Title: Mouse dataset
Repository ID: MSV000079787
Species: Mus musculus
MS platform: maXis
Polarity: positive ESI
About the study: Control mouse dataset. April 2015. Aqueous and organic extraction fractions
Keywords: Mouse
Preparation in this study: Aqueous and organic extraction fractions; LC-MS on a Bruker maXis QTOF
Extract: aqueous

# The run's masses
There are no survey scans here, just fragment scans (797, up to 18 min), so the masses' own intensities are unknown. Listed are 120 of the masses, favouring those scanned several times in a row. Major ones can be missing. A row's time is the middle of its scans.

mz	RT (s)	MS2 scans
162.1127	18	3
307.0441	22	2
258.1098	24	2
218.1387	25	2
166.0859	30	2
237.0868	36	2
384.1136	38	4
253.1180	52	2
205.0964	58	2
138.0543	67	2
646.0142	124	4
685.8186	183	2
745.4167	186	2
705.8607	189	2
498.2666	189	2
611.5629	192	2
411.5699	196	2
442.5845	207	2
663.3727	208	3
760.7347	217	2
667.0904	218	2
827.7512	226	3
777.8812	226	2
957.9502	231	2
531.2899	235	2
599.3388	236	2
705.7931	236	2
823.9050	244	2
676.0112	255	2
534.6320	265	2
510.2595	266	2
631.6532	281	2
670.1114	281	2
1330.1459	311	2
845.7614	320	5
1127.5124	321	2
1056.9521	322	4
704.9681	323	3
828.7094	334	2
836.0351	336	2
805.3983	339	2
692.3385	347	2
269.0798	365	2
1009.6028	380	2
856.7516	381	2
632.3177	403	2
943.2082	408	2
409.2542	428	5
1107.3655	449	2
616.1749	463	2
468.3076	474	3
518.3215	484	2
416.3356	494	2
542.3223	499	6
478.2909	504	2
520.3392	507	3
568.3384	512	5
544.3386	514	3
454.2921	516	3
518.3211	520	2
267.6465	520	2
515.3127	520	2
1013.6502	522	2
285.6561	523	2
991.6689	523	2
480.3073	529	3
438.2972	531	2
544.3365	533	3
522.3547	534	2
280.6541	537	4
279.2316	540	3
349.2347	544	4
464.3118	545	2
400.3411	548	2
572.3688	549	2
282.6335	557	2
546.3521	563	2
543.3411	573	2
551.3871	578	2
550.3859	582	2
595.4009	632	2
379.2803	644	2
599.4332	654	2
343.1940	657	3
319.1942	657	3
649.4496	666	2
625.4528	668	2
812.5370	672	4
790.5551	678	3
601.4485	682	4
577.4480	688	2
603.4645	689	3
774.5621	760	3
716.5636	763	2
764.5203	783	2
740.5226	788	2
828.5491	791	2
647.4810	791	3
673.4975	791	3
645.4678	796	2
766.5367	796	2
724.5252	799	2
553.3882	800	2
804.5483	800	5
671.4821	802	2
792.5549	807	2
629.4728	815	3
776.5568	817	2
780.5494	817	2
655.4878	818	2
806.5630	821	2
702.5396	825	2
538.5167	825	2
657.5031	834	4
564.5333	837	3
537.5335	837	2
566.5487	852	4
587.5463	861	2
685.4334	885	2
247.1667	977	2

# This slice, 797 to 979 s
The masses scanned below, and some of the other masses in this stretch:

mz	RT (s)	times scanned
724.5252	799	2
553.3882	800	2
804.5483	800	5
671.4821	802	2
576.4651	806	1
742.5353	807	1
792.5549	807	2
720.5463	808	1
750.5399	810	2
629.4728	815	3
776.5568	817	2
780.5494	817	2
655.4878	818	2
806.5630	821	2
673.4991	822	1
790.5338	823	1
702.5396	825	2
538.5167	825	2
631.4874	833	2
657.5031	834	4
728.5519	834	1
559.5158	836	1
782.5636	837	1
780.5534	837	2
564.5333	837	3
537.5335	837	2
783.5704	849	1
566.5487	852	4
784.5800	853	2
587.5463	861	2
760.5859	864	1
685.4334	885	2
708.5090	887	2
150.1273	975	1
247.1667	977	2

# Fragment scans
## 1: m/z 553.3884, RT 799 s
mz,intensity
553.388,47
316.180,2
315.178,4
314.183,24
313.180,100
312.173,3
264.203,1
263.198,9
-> Likely formula C30H58O5S ([M+Na]+, ion C30H58NaO5S+). Estimated probability 0.71.
Possible structures for C30H58O5S [M+Na]+ (probability):
- Didodecyl 3,3'-sulphinylbispropionate, CCCCCCCCCCCCOC(=O)CC[S+]([O-])CCC(=O)OCCCCCCCCCCCC 0.37
- something else 0.63

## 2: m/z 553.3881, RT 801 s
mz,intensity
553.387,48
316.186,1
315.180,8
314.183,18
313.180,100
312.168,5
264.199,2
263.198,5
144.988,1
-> Likely formula C30H58O5S ([M+Na]+, ion C30H58NaO5S+). Estimated probability 0.71.
Possible structures for C30H58O5S [M+Na]+ (probability):
- Didodecyl 3,3'-sulphinylbispropionate, CCCCCCCCCCCCOC(=O)CC[S+]([O-])CCC(=O)OCCCCCCCCCCCC 0.37
- something else 0.63

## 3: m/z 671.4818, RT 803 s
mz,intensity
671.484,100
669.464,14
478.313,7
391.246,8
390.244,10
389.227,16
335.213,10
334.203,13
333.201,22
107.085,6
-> Low-mass fragments fit 107.085 C8H11+. No confident formula. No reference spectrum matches.

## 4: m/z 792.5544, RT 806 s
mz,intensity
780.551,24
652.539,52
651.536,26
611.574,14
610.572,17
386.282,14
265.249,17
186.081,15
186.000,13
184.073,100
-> Best ion formula, uncertain: C45H79NO8P+. Estimated probability 0.74. Class: Glycerophospholipids.
Peak assignments:
- 265.249 C18H33O+
- 611.574 C42H75O2+
- 652.539 C39H75NO4P+

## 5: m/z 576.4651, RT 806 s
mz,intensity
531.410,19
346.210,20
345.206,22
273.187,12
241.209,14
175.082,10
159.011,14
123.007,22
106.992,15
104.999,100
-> Best ion formula, uncertain: C32H66NO5S+. Estimated probability 0.55.
Peak assignments:
- 104.999 C3H5O2S+
- 273.187 C15H29O2S+

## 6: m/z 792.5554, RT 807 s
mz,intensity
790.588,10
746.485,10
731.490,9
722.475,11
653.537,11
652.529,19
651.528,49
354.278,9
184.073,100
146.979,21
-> Likely formula C45H78NO8P ([M+H]+, ion C45H79NO8P+). Estimated probability 0.74. Class: Glycerophospholipids.
Peak assignments:
- 354.278 C24H36NO+
- 722.475 C40H69NO8P+

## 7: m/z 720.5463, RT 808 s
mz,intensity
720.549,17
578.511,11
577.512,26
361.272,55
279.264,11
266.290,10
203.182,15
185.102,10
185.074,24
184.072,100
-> Best ion formula, uncertain: C39H79NO8P+. Estimated probability 0.86. Class: Glycerophospholipids. This scan alone may not settle the call.
Peak assignments:
- 184.072 C5H15NO4P+
- 361.272 C23H37O3+
- 577.512 C37H69O4+
- 578.511 C36H68NO4+
- 720.549 C39H79NO8P+ (precursor)

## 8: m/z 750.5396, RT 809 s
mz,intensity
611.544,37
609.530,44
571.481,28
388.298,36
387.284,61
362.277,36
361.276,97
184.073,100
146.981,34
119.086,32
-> Best ion formula, uncertain: C43H77NO7P+. Estimated probability 0.83. Class: Glycerophospholipids.
Peak assignments:
- 119.086 C9H11+
- 184.073 C5H15NO4P+
- 361.276 C26H35N+•
- 387.284 C25H39O3+
- 388.298 C28H38N+
- 609.530 C38H74O3P+

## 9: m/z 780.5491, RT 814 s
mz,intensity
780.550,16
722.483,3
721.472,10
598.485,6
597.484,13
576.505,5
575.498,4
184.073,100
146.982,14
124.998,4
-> Best ion formula, uncertain: C42H80NNaO8P+. Estimated probability 0.62. Class: Glycerophospholipids.
Peak assignments:
- 146.982 C2H5NaO4P+
- 721.472 C39H71NaO8P+
- 780.550 C42H80NNaO8P+ (precursor)

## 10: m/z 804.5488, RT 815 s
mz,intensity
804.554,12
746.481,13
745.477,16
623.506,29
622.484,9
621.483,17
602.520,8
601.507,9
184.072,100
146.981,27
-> Likely the lipid PC 38:7 (C46H78NO8P, [M+H]+). This scan alone may not settle the call. Estimated probability 0.78.
Peak assignments:
- 184.072 C5H15NO4P+
- 602.520 C35H73NO4P+
- 745.477 C43H70O8P+
- 746.481 C43H71O8P+•
- 804.554 C46H79NO8P+ (precursor)

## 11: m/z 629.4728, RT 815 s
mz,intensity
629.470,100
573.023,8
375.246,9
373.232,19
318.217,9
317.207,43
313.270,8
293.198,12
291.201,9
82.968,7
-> Best ion formula, uncertain: C37H66NaO6+.

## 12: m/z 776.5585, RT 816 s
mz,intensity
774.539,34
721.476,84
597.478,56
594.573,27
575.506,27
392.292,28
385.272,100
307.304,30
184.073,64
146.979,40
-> Best ion formula, uncertain: C45H79NO7P+.

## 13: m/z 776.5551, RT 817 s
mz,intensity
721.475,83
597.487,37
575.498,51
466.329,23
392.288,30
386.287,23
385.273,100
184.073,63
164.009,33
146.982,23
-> Best ion formula, uncertain: C45H79NO7P+. Estimated probability 0.74. Class: Glycerophospholipids.
Peak assignments:
- 146.982 C4H4O4P+
- 164.009 C4H7NO4P+
- 184.073 C5H15NO4P+
- 385.273 C25H37O3+
- 392.288 C20H43NO4P+
- 575.498 C37H67O4+

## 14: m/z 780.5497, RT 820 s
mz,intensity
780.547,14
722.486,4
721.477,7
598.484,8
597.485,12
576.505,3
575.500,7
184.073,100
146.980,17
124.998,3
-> Best ion formula, uncertain: C42H80NNaO8P+. Estimated probability 0.62.
Peak assignments:
- 146.980 C2H5NaO4P+
- 721.477 C39H71NaO8P+
- 780.547 C42H80NNaO8P+ (precursor)

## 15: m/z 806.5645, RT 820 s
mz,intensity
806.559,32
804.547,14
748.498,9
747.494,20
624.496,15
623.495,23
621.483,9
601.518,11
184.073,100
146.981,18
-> Likely formula C46H80NO8P ([M+H]+, ion C46H81NO8P+). Estimated probability 0.78. Class: Glycerophospholipids.
Peak assignments:
- 184.073 C5H15NO4P+
- 747.494 C43H72O8P+
- 806.559 C46H81NO8P+ (precursor)

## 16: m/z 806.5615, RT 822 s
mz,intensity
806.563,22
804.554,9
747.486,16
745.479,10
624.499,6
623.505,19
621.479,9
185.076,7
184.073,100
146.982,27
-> Likely formula C46H80NO8P ([M+H]+, ion C46H81NO8P+). Estimated probability 0.88.
Peak assignments:
- 184.073 C5H15NO4P+
- 747.486 C43H72O8P+
- 806.563 C46H81NO8P+ (precursor)

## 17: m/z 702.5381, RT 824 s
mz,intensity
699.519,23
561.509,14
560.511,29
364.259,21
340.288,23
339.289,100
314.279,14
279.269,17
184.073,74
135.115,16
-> Best ion formula, uncertain: C39H77NO7P+. Estimated probability 0.62. Class: Glycerophospholipids.
Peak assignments:
- 135.115 C10H15+
- 560.511 C33H71NO3P+

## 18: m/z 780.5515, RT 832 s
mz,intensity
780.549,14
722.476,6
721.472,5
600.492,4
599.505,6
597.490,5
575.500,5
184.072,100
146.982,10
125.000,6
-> Likely the lipid PC 36:5 (C44H78NO8P, [M+H]+). Estimated probability 0.83.
Peak assignments:
- 125.000 C2H6O4P+
- 184.072 C5H15NO4P+
- 575.500 C37H67O4+
- 600.492 C38H66NO4+
- 721.472 C41H70O8P+
- 722.476 C40H69NO8P+
- 780.549 C44H79NO8P+ (precursor)

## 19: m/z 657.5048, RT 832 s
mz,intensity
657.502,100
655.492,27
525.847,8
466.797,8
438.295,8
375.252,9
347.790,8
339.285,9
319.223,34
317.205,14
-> Best ion formula, uncertain: C39H70NaO6+. The call may need more than this one scan.

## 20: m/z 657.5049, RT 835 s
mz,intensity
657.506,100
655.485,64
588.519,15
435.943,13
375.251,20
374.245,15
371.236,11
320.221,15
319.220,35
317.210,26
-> Best ion formula, uncertain: C39H70NaO6+.

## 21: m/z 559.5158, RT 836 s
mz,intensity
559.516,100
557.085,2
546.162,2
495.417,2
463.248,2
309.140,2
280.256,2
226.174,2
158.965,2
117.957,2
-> The ion is C34H68N2NaO2+. Another ion of the same compound would help confirm this.

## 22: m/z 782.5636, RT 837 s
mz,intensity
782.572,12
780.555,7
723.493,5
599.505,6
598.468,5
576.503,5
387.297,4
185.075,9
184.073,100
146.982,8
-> Best ion formula, uncertain: C42H82NNaO8P+. Estimated probability 0.75. Class: Glycerophospholipids.
Peak assignments:
- 146.982 C2H5NaO4P+
- 723.493 C39H73NaO8P+

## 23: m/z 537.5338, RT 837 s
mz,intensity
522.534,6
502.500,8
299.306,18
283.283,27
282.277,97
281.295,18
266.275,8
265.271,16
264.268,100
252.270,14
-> Best ion formula, uncertain: C34H69N2O2+. Estimated probability 0.63.
Possible structures for C34H68N2O2 [M+H]+ (probability):
- N-[2-(hexadecanoylamino)ethyl]hexadecanamide, CCCCCCCCCCCCCCCC(=O)NCCNC(=O)CCCCCCCCCCCCCCC 0.33
- N-(2-aminoethyl)-N-hexadecanoylhexadecanamide, CCCCCCCCCCCCCCCC(=O)N(CCN)C(=O)CCCCCCCCCCCCCCC 0.04
- something else 0.63
Peak assignments:
- 264.268 C18H34N+
- 281.295 C18H37N2+
- 282.277 C18H36NO+
- 299.306 C18H39N2O+

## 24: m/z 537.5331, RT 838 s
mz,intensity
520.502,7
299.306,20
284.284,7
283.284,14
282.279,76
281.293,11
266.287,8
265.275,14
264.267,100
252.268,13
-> Best ion formula, uncertain: C34H69N2O2+. Estimated probability 0.63.
Possible structures for C34H68N2O2 [M+H]+ (probability):
- N-[2-(hexadecanoylamino)ethyl]hexadecanamide, CCCCCCCCCCCCCCCC(=O)NCCNC(=O)CCCCCCCCCCCCCCC 0.33
- N-(2-aminoethyl)-N-hexadecanoylhexadecanamide, CCCCCCCCCCCCCCCC(=O)N(CCN)C(=O)CCCCCCCCCCCCCCC 0.04
- something else 0.63
Peak assignments:
- 252.268 C17H34N+
- 264.267 C18H34N+
- 281.293 C18H37N2+
- 282.279 C18H36NO+
- 520.502 C34H66NO2+

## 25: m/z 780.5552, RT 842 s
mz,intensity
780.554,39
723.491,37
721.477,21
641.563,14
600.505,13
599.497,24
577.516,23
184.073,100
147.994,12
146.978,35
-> Likely formula C44H80NO9P ([M+H-H2O]+, ion C44H79NO8P+). Estimated probability 0.74.
Peak assignments:
- 184.073 C5H15NO4P+
- 577.516 C37H69O4+
- 599.497 C39H67O4+
- 600.505 C35H71NO4P+
- 721.477 C41H70O8P+
- 723.491 C41H72O8P+
- 780.554 C44H79NO8P+ (precursor)

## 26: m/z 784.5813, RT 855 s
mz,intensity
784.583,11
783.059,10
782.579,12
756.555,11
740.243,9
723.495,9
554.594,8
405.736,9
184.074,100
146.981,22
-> Likely the lipid PC 36:3 (C44H82NO8P, [M+H]+). Estimated probability 0.74.
Peak assignments:
- 756.555 C42H79NO8P+
- 784.583 C44H83NO8P+ (precursor)

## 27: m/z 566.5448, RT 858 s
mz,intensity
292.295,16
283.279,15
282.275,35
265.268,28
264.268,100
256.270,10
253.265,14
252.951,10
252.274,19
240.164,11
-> Tentatively the lipid Cer 36:1;O2 (C36H71NO3, [M+H]+). This scan alone may not settle the call. Estimated probability 0.68.
Peak assignments:
- 264.268 C18H34N+
- 282.275 C18H36NO+

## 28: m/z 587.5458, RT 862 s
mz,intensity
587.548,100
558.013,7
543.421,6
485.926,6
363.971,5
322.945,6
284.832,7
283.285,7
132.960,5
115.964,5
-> The ion is C36H72N2NaO2+. Another ion of the same compound would help confirm this.

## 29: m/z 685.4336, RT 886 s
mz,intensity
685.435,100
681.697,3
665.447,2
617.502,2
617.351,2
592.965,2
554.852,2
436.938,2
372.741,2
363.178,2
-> The ion is C42H63NaO4P+. Another ion of the same compound would help confirm this.

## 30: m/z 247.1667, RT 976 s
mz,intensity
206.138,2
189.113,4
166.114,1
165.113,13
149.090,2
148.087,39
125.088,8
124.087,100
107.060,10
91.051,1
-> Best ion formula, uncertain: C12H19N6+. Estimated probability 0.74.
Peak assignments:
- 107.060 C6H7N2+
- 124.087 C6H10N3+
- 148.087 C8H10N3+
- 165.113 C8H13N4+

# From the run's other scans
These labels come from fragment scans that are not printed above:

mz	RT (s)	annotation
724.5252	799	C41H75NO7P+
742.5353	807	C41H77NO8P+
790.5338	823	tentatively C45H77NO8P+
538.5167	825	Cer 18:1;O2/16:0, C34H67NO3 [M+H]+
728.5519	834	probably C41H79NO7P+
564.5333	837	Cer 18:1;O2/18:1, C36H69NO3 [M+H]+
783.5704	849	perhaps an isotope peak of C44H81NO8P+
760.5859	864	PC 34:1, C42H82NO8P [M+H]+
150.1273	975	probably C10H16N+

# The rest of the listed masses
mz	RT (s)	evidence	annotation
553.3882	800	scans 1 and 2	probably C30H58O5S [M+Na]+
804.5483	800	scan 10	likely PC 38:7, C46H78NO8P [M+H]+
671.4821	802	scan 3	not assigned
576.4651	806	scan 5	tentatively C32H66NO5S+
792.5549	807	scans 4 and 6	probably C45H78NO8P [M+H]+
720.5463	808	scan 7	tentatively C39H79NO8P+
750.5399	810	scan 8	tentatively C43H77NO7P+
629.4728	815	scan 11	tentatively C37H66NaO6+
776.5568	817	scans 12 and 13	tentatively C45H79NO7P+
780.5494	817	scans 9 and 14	tentatively C42H80NNaO8P+
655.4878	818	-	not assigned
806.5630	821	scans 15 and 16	probably C46H80NO8P [M+H]+
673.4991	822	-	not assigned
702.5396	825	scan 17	tentatively C39H77NO7P+
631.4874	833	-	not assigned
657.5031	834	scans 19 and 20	tentatively C39H70NaO6+
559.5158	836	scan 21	probably C34H68N2NaO2+
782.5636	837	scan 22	tentatively C42H82NNaO8P+
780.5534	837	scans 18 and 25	likely PC 36:5, C44H78NO8P [M+H]+
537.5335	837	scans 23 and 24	tentatively C34H69N2O2+
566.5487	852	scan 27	tentatively Cer 36:1;O2, C36H71NO3 [M+H]+
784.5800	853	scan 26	likely PC 36:3, C44H82NO8P [M+H]+
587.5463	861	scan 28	probably C36H72N2NaO2+
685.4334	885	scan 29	probably C42H63NaO4P+
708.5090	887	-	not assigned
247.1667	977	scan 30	tentatively C12H19N6+